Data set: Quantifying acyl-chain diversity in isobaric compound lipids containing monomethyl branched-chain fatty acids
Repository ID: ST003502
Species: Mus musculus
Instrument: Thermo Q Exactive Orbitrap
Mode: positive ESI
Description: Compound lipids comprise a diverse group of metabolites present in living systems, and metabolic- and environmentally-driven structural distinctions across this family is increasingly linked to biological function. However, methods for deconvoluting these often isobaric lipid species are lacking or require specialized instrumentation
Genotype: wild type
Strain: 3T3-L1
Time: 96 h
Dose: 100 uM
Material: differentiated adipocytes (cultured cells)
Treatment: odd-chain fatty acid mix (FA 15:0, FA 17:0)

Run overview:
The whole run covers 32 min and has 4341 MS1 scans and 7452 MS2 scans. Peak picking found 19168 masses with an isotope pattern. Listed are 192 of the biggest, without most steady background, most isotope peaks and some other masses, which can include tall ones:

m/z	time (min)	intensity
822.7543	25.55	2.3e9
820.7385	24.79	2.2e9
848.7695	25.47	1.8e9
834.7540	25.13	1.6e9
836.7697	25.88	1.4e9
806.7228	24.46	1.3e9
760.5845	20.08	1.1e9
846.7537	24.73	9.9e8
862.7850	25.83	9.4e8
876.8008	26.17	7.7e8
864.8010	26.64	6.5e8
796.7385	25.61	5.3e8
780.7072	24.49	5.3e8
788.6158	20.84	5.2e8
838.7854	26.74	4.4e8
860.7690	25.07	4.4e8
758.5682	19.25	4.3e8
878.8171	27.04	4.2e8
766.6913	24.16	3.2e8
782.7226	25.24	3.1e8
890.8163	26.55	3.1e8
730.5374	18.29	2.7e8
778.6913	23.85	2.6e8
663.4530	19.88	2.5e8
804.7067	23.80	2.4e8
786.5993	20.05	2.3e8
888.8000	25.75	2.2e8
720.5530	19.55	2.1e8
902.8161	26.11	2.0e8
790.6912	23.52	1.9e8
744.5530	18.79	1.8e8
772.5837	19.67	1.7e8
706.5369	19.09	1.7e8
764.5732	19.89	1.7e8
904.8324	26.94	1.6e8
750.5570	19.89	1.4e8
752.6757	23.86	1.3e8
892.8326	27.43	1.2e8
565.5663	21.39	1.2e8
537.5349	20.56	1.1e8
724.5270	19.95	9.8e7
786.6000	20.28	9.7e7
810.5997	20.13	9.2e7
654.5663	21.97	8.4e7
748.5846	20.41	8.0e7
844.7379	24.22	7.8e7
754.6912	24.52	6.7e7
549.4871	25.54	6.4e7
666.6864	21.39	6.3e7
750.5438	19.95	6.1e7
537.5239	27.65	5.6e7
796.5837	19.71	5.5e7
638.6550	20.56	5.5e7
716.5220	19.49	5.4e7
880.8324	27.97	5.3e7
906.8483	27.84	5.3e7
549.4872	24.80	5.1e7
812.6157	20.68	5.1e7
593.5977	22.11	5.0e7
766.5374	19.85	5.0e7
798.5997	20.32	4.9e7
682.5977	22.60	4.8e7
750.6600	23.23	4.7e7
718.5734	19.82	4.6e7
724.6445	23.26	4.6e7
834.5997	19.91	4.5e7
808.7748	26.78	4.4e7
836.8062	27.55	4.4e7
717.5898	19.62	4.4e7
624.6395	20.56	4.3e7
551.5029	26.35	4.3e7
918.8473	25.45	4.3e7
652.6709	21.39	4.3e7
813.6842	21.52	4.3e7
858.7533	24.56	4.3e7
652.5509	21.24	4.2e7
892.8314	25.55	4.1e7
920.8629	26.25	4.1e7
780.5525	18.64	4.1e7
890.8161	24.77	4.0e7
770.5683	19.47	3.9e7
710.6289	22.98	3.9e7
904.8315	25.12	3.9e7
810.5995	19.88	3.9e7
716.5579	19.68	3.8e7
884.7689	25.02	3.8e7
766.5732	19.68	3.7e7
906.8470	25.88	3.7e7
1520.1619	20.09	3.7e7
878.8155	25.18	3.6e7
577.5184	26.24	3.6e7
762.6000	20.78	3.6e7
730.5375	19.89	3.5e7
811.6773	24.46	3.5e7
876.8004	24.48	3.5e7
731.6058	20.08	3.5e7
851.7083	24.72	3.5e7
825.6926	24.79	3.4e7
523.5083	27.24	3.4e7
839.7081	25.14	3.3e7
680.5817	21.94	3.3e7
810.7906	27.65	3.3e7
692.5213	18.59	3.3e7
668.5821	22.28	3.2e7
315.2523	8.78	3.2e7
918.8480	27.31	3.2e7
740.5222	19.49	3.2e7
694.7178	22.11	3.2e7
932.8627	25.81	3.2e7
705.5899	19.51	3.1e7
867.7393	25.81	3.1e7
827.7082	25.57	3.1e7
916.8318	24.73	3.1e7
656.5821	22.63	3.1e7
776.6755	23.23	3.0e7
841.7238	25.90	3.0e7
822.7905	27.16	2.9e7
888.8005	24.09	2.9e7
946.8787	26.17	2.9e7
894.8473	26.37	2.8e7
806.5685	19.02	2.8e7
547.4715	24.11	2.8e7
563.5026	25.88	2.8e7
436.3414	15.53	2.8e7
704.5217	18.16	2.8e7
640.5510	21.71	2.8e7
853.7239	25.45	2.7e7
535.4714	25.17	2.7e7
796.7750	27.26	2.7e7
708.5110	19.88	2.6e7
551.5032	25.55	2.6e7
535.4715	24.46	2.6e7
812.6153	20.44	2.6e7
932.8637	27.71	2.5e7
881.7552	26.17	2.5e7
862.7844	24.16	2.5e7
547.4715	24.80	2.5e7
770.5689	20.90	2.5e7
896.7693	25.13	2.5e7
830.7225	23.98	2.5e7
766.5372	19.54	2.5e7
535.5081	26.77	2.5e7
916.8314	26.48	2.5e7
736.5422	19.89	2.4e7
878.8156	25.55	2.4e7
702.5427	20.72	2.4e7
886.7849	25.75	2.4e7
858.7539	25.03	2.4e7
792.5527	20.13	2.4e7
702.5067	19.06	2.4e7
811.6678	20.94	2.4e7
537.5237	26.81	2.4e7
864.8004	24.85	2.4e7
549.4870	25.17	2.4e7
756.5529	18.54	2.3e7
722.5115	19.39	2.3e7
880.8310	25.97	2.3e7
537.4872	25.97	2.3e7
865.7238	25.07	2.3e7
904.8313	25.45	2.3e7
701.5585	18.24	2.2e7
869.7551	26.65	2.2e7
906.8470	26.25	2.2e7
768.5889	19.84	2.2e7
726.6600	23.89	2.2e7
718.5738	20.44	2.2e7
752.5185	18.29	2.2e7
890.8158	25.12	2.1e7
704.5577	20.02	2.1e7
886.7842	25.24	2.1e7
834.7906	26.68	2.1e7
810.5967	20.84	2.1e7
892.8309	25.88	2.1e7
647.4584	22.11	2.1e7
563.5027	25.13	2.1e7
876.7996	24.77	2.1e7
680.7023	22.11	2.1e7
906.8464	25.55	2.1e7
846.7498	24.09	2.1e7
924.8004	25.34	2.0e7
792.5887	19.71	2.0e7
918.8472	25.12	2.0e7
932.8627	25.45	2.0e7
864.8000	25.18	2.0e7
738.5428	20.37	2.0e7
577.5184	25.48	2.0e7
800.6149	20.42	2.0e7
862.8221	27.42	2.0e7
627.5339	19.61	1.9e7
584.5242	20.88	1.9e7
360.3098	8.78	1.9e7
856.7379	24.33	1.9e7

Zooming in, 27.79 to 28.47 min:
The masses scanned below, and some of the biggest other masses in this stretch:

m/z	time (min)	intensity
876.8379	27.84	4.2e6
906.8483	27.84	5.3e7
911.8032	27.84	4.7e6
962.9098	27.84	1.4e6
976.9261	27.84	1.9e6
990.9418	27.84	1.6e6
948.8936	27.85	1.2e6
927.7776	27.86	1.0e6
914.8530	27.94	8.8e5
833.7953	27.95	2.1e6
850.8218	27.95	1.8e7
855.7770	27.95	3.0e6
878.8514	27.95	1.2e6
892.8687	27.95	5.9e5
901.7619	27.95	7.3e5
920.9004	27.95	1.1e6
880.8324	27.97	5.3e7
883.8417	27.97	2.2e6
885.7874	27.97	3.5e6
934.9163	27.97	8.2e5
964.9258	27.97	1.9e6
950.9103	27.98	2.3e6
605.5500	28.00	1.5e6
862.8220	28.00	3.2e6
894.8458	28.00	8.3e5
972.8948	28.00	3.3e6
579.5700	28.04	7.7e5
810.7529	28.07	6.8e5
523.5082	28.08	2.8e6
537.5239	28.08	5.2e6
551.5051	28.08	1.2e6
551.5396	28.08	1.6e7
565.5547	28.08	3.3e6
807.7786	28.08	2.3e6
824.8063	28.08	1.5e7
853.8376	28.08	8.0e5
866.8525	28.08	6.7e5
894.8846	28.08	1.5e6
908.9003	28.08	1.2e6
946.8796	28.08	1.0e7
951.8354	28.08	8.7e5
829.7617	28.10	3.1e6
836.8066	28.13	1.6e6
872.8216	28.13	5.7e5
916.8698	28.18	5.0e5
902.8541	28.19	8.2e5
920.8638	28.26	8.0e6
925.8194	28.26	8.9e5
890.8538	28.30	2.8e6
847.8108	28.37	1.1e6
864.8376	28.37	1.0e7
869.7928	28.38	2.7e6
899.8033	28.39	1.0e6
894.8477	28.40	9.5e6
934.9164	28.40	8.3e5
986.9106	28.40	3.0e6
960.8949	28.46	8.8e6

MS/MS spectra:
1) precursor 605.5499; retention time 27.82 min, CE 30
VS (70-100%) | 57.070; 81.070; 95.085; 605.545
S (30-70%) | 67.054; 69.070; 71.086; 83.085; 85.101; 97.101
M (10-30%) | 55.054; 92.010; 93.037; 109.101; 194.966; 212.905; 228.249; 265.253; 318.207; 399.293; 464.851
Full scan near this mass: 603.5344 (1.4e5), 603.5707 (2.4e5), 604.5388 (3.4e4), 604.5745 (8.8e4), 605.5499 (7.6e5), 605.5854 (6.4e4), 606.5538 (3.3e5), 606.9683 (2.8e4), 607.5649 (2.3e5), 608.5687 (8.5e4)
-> Ion formula C39H73O4+; adduct and structure open. Class: Glycerolipids. A better scan would help confirm this.

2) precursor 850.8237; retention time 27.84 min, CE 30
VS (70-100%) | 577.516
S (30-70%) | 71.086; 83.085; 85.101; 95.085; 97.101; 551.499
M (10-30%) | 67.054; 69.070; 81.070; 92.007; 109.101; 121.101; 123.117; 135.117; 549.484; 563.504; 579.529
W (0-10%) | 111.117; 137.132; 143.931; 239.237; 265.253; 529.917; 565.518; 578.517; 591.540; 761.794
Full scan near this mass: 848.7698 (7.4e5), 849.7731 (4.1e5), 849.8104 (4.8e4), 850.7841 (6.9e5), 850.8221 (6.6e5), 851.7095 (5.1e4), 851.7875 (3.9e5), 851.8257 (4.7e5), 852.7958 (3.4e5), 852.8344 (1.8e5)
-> Tentative composition C54H108NO5+. The spectrum may be mixed.

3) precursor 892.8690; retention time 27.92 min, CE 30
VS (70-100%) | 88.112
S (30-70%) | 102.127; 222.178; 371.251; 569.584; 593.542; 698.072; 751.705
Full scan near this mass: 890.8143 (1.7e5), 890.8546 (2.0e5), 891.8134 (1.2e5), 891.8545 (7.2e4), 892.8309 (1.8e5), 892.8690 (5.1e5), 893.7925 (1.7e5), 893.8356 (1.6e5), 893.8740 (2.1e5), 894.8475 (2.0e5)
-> Tentative composition C57H114NO5+.

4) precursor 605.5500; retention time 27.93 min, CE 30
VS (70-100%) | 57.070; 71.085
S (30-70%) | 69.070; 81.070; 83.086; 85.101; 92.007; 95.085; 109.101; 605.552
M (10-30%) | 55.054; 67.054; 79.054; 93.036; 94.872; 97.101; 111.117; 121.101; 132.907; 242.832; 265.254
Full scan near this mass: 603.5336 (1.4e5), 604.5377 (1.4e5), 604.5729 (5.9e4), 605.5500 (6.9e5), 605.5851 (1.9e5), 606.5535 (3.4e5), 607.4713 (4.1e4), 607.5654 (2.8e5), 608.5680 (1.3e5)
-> Fragment formulas: 71.085 C5H11+, 57.070 C4H9+. Tentative composition C39H73O4+. Class: Glycerolipids.

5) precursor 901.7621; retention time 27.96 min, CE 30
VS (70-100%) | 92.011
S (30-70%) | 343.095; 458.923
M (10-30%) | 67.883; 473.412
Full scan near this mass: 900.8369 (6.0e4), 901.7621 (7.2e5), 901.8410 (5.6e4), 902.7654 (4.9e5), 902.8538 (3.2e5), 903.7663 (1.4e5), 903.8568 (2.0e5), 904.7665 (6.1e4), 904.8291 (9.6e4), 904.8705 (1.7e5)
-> Tentative composition C55H106KO6+.

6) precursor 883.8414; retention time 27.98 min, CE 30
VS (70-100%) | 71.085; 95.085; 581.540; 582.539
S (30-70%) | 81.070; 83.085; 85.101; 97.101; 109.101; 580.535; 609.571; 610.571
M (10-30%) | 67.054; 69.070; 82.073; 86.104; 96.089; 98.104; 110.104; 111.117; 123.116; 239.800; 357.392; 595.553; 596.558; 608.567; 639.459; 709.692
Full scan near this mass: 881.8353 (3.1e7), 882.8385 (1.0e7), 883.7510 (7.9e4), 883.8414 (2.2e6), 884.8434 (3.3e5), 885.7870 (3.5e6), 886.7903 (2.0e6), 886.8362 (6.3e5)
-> Small ions: 109.101 C8H13+, 95.085 C7H11+, 85.101 C6H13+, 81.070 C6H9+, 71.085 C5H11+.

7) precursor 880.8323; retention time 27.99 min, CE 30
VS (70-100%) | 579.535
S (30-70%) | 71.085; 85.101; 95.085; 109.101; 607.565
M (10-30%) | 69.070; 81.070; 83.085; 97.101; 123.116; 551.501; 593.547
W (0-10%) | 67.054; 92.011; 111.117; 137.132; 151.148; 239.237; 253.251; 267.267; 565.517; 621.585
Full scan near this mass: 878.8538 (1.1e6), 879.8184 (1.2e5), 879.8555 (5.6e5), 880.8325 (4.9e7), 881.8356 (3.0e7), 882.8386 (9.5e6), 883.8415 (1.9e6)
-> Appears at about the same time as scan 5, and the two masses fit one molecule, C55H106O6, as [M+K]+ there and [M+NH4]+ here. [M+NH4]+ of TG 52:0, C55H106O6 (rule-based lipid annotation). Only the total of carbons and double bonds is known.

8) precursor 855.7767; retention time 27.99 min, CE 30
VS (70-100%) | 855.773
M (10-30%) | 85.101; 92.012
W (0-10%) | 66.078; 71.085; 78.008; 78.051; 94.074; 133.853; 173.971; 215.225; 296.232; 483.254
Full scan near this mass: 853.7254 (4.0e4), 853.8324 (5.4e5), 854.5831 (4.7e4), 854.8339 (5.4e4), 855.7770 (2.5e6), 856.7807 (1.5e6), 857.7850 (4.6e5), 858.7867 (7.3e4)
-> Appears at about the same time as scan 2, and together they fit one molecule, C54H104O5, as [M+NH4]+ there and [M+Na]+ here. That would make the ion C54H104NaO5+.

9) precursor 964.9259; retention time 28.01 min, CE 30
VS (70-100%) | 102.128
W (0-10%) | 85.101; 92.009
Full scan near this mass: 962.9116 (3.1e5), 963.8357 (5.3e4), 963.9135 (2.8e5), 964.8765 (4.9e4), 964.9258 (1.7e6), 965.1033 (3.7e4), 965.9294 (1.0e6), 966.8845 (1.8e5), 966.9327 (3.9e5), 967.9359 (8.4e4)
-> Tentative composition C61H122NO6+. Class: Glycerolipids.

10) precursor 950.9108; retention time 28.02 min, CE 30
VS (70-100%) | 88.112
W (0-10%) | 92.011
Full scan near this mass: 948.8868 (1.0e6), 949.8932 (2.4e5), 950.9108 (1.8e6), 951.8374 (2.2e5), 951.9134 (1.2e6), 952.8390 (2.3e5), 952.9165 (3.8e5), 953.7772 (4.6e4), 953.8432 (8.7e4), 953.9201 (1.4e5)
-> Tentative composition C60H120NO6+. A better scan would help confirm this.

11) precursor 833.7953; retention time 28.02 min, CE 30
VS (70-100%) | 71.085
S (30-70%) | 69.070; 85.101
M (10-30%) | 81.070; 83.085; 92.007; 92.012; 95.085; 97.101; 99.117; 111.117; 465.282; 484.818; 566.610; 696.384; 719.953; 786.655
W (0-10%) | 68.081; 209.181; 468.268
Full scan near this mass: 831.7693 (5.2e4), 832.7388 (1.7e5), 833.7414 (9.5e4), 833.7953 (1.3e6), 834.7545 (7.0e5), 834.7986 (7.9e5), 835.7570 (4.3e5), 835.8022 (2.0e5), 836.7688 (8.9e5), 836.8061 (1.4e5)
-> Elutes with scan 2, and together they fit one molecule, C54H104O5, as [M+NH4]+ there and [M+H]+ here. So this ion is probably C54H105O5+.

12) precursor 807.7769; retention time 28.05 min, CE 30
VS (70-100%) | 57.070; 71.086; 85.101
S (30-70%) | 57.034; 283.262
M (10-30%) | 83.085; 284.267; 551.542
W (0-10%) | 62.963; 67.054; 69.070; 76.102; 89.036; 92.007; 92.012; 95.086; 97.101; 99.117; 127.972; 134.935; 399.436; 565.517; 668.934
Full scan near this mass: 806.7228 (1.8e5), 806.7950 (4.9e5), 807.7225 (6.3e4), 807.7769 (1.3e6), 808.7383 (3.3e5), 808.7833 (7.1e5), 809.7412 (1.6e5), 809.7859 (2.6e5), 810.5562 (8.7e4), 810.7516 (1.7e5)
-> Tentative composition C52H103O5+.

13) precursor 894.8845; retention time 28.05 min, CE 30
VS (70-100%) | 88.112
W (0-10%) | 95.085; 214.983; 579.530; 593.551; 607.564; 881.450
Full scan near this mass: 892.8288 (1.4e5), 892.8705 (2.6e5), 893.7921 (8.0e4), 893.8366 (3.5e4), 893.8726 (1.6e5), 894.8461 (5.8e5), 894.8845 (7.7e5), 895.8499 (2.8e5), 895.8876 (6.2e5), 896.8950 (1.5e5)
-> Tentative composition C57H116NO5+. This spectrum alone may not be enough to confirm it.

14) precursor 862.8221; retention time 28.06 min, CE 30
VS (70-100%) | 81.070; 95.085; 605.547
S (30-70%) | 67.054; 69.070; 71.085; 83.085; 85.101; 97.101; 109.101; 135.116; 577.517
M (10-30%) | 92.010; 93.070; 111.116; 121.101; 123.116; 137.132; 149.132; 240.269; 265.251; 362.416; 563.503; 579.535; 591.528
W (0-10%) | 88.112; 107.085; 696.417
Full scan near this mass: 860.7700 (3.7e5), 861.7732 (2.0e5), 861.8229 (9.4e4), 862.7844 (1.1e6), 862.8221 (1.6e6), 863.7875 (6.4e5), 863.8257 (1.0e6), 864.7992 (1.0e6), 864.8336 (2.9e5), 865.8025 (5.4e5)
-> Assigned ions: 605.547 C39H73O4+, 577.517 C37H69O4+, 95.085 C7H11+, 81.070 C6H9+. Tentative composition C55H108NO5+. Class: Glycerolipids.

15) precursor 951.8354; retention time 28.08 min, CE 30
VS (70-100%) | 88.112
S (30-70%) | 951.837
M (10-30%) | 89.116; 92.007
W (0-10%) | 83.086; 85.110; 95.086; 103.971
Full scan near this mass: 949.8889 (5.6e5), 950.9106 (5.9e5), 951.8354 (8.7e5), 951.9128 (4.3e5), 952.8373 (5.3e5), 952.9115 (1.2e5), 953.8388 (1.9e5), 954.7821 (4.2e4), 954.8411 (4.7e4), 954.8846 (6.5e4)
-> Ion formula C60H112NaO6+; adduct and structure open. This ion alone may not settle the call. Much of the strong signal is not assigned to this ion.

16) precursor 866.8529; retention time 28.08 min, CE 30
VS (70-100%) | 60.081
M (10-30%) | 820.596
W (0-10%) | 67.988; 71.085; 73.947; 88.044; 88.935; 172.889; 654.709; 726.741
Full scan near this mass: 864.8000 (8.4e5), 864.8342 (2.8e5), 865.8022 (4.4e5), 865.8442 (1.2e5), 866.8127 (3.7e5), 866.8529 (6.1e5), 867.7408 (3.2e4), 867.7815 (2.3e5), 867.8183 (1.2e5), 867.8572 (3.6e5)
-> Small ions: 71.085 C5H11+, 60.081 C3H10N+.

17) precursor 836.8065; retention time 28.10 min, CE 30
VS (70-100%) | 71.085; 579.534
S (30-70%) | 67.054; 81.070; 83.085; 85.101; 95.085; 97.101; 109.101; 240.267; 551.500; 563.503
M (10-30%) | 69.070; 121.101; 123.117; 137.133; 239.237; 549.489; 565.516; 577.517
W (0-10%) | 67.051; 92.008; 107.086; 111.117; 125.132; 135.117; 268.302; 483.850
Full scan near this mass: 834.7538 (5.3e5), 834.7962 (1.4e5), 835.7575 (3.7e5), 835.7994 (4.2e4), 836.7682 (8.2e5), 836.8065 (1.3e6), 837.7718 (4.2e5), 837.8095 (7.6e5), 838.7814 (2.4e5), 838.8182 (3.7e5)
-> Assigned product ions: 579.534 C37H71O4+, 95.085 C7H11+, 71.085 C5H11+. Tentative composition C53H106NO5+.

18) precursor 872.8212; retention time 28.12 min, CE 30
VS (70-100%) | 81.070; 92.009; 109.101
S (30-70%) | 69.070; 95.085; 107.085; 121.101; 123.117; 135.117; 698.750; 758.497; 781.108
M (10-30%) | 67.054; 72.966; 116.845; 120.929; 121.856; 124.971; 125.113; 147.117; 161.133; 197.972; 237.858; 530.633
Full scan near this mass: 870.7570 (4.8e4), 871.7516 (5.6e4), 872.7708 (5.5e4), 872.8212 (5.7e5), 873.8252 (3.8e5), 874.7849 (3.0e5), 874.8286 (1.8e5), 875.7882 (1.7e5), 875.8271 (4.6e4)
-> Small ions: 135.117 C10H15+, 109.101 C8H13+, 107.085 C8H11+, 95.085 C7H11+, 81.070 C6H9+.

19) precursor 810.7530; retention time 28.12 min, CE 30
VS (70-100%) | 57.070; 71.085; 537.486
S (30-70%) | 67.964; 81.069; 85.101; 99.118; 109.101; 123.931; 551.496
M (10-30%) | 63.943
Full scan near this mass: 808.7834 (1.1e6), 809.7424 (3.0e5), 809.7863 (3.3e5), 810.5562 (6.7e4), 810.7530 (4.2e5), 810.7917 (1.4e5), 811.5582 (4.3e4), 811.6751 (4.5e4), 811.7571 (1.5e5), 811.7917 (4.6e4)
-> C50H100NO6+; most likely C50H96O6 as [M+NH4]+. No structure assigned. Class: Glycerolipids.
Candidates for C50H96O6 [M+NH4]+, with the chance of each:
- 0.12 (2-formyloxy-3-tricosanoyloxypropyl) tricosanoate, CCCCCCCCCCCCCCCCCCCCCCC(=O)OCC(COC(=O)CCCCCCCCCCCCCCCCCCCCCC)OC=O
- 0.88 other

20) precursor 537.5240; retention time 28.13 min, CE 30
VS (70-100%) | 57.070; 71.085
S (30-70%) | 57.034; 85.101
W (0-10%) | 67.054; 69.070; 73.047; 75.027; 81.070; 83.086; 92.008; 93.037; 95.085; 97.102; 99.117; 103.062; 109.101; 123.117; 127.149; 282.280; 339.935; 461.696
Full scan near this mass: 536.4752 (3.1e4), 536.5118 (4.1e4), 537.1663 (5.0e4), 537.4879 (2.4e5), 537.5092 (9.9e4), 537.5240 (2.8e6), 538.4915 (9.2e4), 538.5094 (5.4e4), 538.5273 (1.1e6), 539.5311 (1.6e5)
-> Assigned ions: 85.101 C6H13+, 71.085 C5H11+, 57.070 C4H9+. Tentative composition C35H69O3+.

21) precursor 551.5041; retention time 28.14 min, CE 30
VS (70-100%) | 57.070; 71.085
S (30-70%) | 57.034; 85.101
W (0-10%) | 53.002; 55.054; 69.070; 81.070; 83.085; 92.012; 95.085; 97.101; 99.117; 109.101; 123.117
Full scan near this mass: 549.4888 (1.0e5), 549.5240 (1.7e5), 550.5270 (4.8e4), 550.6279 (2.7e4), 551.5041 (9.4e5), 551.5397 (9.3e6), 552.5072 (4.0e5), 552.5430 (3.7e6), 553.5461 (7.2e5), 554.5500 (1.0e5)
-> Assigned product ions: 95.085 C7H11+, 85.101 C6H13+, 81.070 C6H9+, 71.085 C5H11+, 57.070 C4H9+, 57.034 C3H5O+. Tentative composition C35H67O4+. The spectrum may be mixed.

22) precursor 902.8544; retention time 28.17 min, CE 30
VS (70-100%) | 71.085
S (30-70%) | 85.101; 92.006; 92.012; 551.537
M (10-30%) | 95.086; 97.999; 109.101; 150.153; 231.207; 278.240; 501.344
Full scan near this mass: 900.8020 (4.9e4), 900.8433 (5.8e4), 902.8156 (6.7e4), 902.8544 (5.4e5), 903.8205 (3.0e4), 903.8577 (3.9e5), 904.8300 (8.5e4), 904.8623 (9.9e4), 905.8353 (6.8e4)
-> Small ions: 109.101 C8H13+, 95.086 C7H11+, 85.101 C6H13+, 71.085 C5H11+.

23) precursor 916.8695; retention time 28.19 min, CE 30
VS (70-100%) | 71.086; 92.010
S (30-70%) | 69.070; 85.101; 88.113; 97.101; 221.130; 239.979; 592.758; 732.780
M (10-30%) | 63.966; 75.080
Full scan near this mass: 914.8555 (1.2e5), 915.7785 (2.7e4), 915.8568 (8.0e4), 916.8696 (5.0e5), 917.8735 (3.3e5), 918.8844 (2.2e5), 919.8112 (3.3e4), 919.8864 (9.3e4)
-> Small ions: 97.101 C7H13+, 85.101 C6H13+, 75.080 C4H11O+, 71.086 C5H11+, 69.070 C5H9+.

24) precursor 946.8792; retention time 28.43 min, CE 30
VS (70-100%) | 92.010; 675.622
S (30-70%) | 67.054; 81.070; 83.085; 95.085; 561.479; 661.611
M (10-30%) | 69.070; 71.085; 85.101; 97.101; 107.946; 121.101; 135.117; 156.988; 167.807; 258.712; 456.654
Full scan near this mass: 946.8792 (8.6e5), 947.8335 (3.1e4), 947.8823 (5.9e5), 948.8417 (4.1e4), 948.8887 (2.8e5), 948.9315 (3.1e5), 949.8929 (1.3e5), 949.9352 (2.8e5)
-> Assigned product ions: 661.611 C43H81O4+, 95.085 C7H11+, 81.070 C6H9+, 67.054 C5H7+. Ion formula C60H116NO6+; adduct and structure open. Class: Glycerolipids.

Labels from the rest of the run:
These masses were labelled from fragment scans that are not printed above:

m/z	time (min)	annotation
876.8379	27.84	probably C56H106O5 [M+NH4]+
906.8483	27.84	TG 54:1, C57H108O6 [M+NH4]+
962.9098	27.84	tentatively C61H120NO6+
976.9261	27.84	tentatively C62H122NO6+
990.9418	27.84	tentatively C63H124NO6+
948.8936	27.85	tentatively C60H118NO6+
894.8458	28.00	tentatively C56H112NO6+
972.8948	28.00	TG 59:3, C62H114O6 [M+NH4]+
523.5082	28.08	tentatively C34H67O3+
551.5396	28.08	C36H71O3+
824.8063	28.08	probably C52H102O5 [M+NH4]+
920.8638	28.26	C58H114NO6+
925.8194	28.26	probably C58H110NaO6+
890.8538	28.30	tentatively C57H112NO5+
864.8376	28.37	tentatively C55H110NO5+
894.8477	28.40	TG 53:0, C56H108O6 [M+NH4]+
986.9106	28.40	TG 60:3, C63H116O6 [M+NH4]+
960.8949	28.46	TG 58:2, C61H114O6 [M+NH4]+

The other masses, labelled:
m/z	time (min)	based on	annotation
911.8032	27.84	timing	probably [M+Na]+ of the molecule that gives 906.8483 (TG 54:1)
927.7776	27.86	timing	probably [M+K]+ of the molecule that gives 906.8483 (TG 54:1)
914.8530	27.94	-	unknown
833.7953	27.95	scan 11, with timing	probably [M+H]+ of the molecule that gives 850.8218 (tentatively C54H104O5)
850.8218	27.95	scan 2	tentatively C54H108NO5+ (the spectrum may be mixed), which with 833.7953 and 855.7770 fits [M+NH4]+ of C54H104O5
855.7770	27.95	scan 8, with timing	probably [M+Na]+ of the molecule that gives 850.8218 (tentatively C54H104O5)
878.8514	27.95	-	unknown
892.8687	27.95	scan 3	tentatively C57H114NO5+
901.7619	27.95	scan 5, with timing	probably [M+K]+ of the molecule that gives 880.8324 (TG 52:0)
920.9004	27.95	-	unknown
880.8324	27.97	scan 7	TG 52:0, C55H106O6 [M+NH4]+
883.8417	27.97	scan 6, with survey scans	probably an isotope peak of 880.8324
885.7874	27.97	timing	probably [M+Na]+ of the molecule that gives 880.8324 (TG 52:0)
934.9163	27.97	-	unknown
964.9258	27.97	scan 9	tentatively C61H122NO6+
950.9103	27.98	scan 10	tentatively C60H120NO6+
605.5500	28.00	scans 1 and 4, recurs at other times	probably C39H73O4+ (perhaps background, or a peak's tail)
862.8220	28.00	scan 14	tentatively C55H108NO5+
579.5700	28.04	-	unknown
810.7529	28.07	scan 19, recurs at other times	probably C50H96O6 [M+NH4]+ (perhaps background, or a peak's tail)
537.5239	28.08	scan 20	tentatively C35H69O3+
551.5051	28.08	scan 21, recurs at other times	tentatively C35H67O4+ (the spectrum may be mixed) (perhaps background, or a peak's tail)
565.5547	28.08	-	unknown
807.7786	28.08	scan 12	tentatively C52H103O5+
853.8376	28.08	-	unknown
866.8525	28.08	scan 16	unknown
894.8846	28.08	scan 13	tentatively C57H116NO5+
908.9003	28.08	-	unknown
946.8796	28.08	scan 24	C60H116NO6+
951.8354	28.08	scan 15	probably C60H112NaO6+ (the spectrum may be mixed)
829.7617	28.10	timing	probably [M+Na]+ of the molecule that gives 824.8063 (C52H102O5)
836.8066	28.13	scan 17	tentatively C53H106NO5+
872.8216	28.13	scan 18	unknown
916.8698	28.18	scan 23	unknown
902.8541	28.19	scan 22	unknown
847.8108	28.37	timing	probably [M+H]+ of the molecule that gives 864.8376 (tentatively C55H106O5)
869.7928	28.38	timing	probably [M+Na]+ of the molecule that gives 864.8376 (tentatively C55H106O5)
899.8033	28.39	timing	probably [M+Na]+ of the molecule that gives 894.8477 (TG 53:0)
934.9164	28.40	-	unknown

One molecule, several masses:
- At 27.84 min, 3 masses probably come from one molecule, TG 54:1 (C57H108O6): 906.8483 [M+NH4]+, 911.8032 [M+Na]+ and 927.7776 [M+K]+.
- At 27.95 min, 3 masses probably come from one molecule, C54H104O5: 850.8218 [M+NH4]+, 833.7953 [M+H]+ and 855.7770 [M+Na]+.
- At 27.97 min, 3 masses probably come from one molecule, TG 52:0 (C55H106O6): 880.8324 [M+NH4]+, 885.7874 [M+Na]+ and 901.7619 [M+K]+.
- At 28.08 min, 2 masses probably come from one molecule, C52H102O5: 824.8063 [M+NH4]+ and 829.7617 [M+Na]+.
- At 28.37 min, 3 masses probably come from one molecule, C55H106O5: 864.8376 [M+NH4]+, 847.8108 [M+H]+ and 869.7928 [M+Na]+.
- At 28.40 min, 2 masses probably come from one molecule, TG 53:0 (C56H108O6): 894.8477 [M+NH4]+ and 899.8033 [M+Na]+.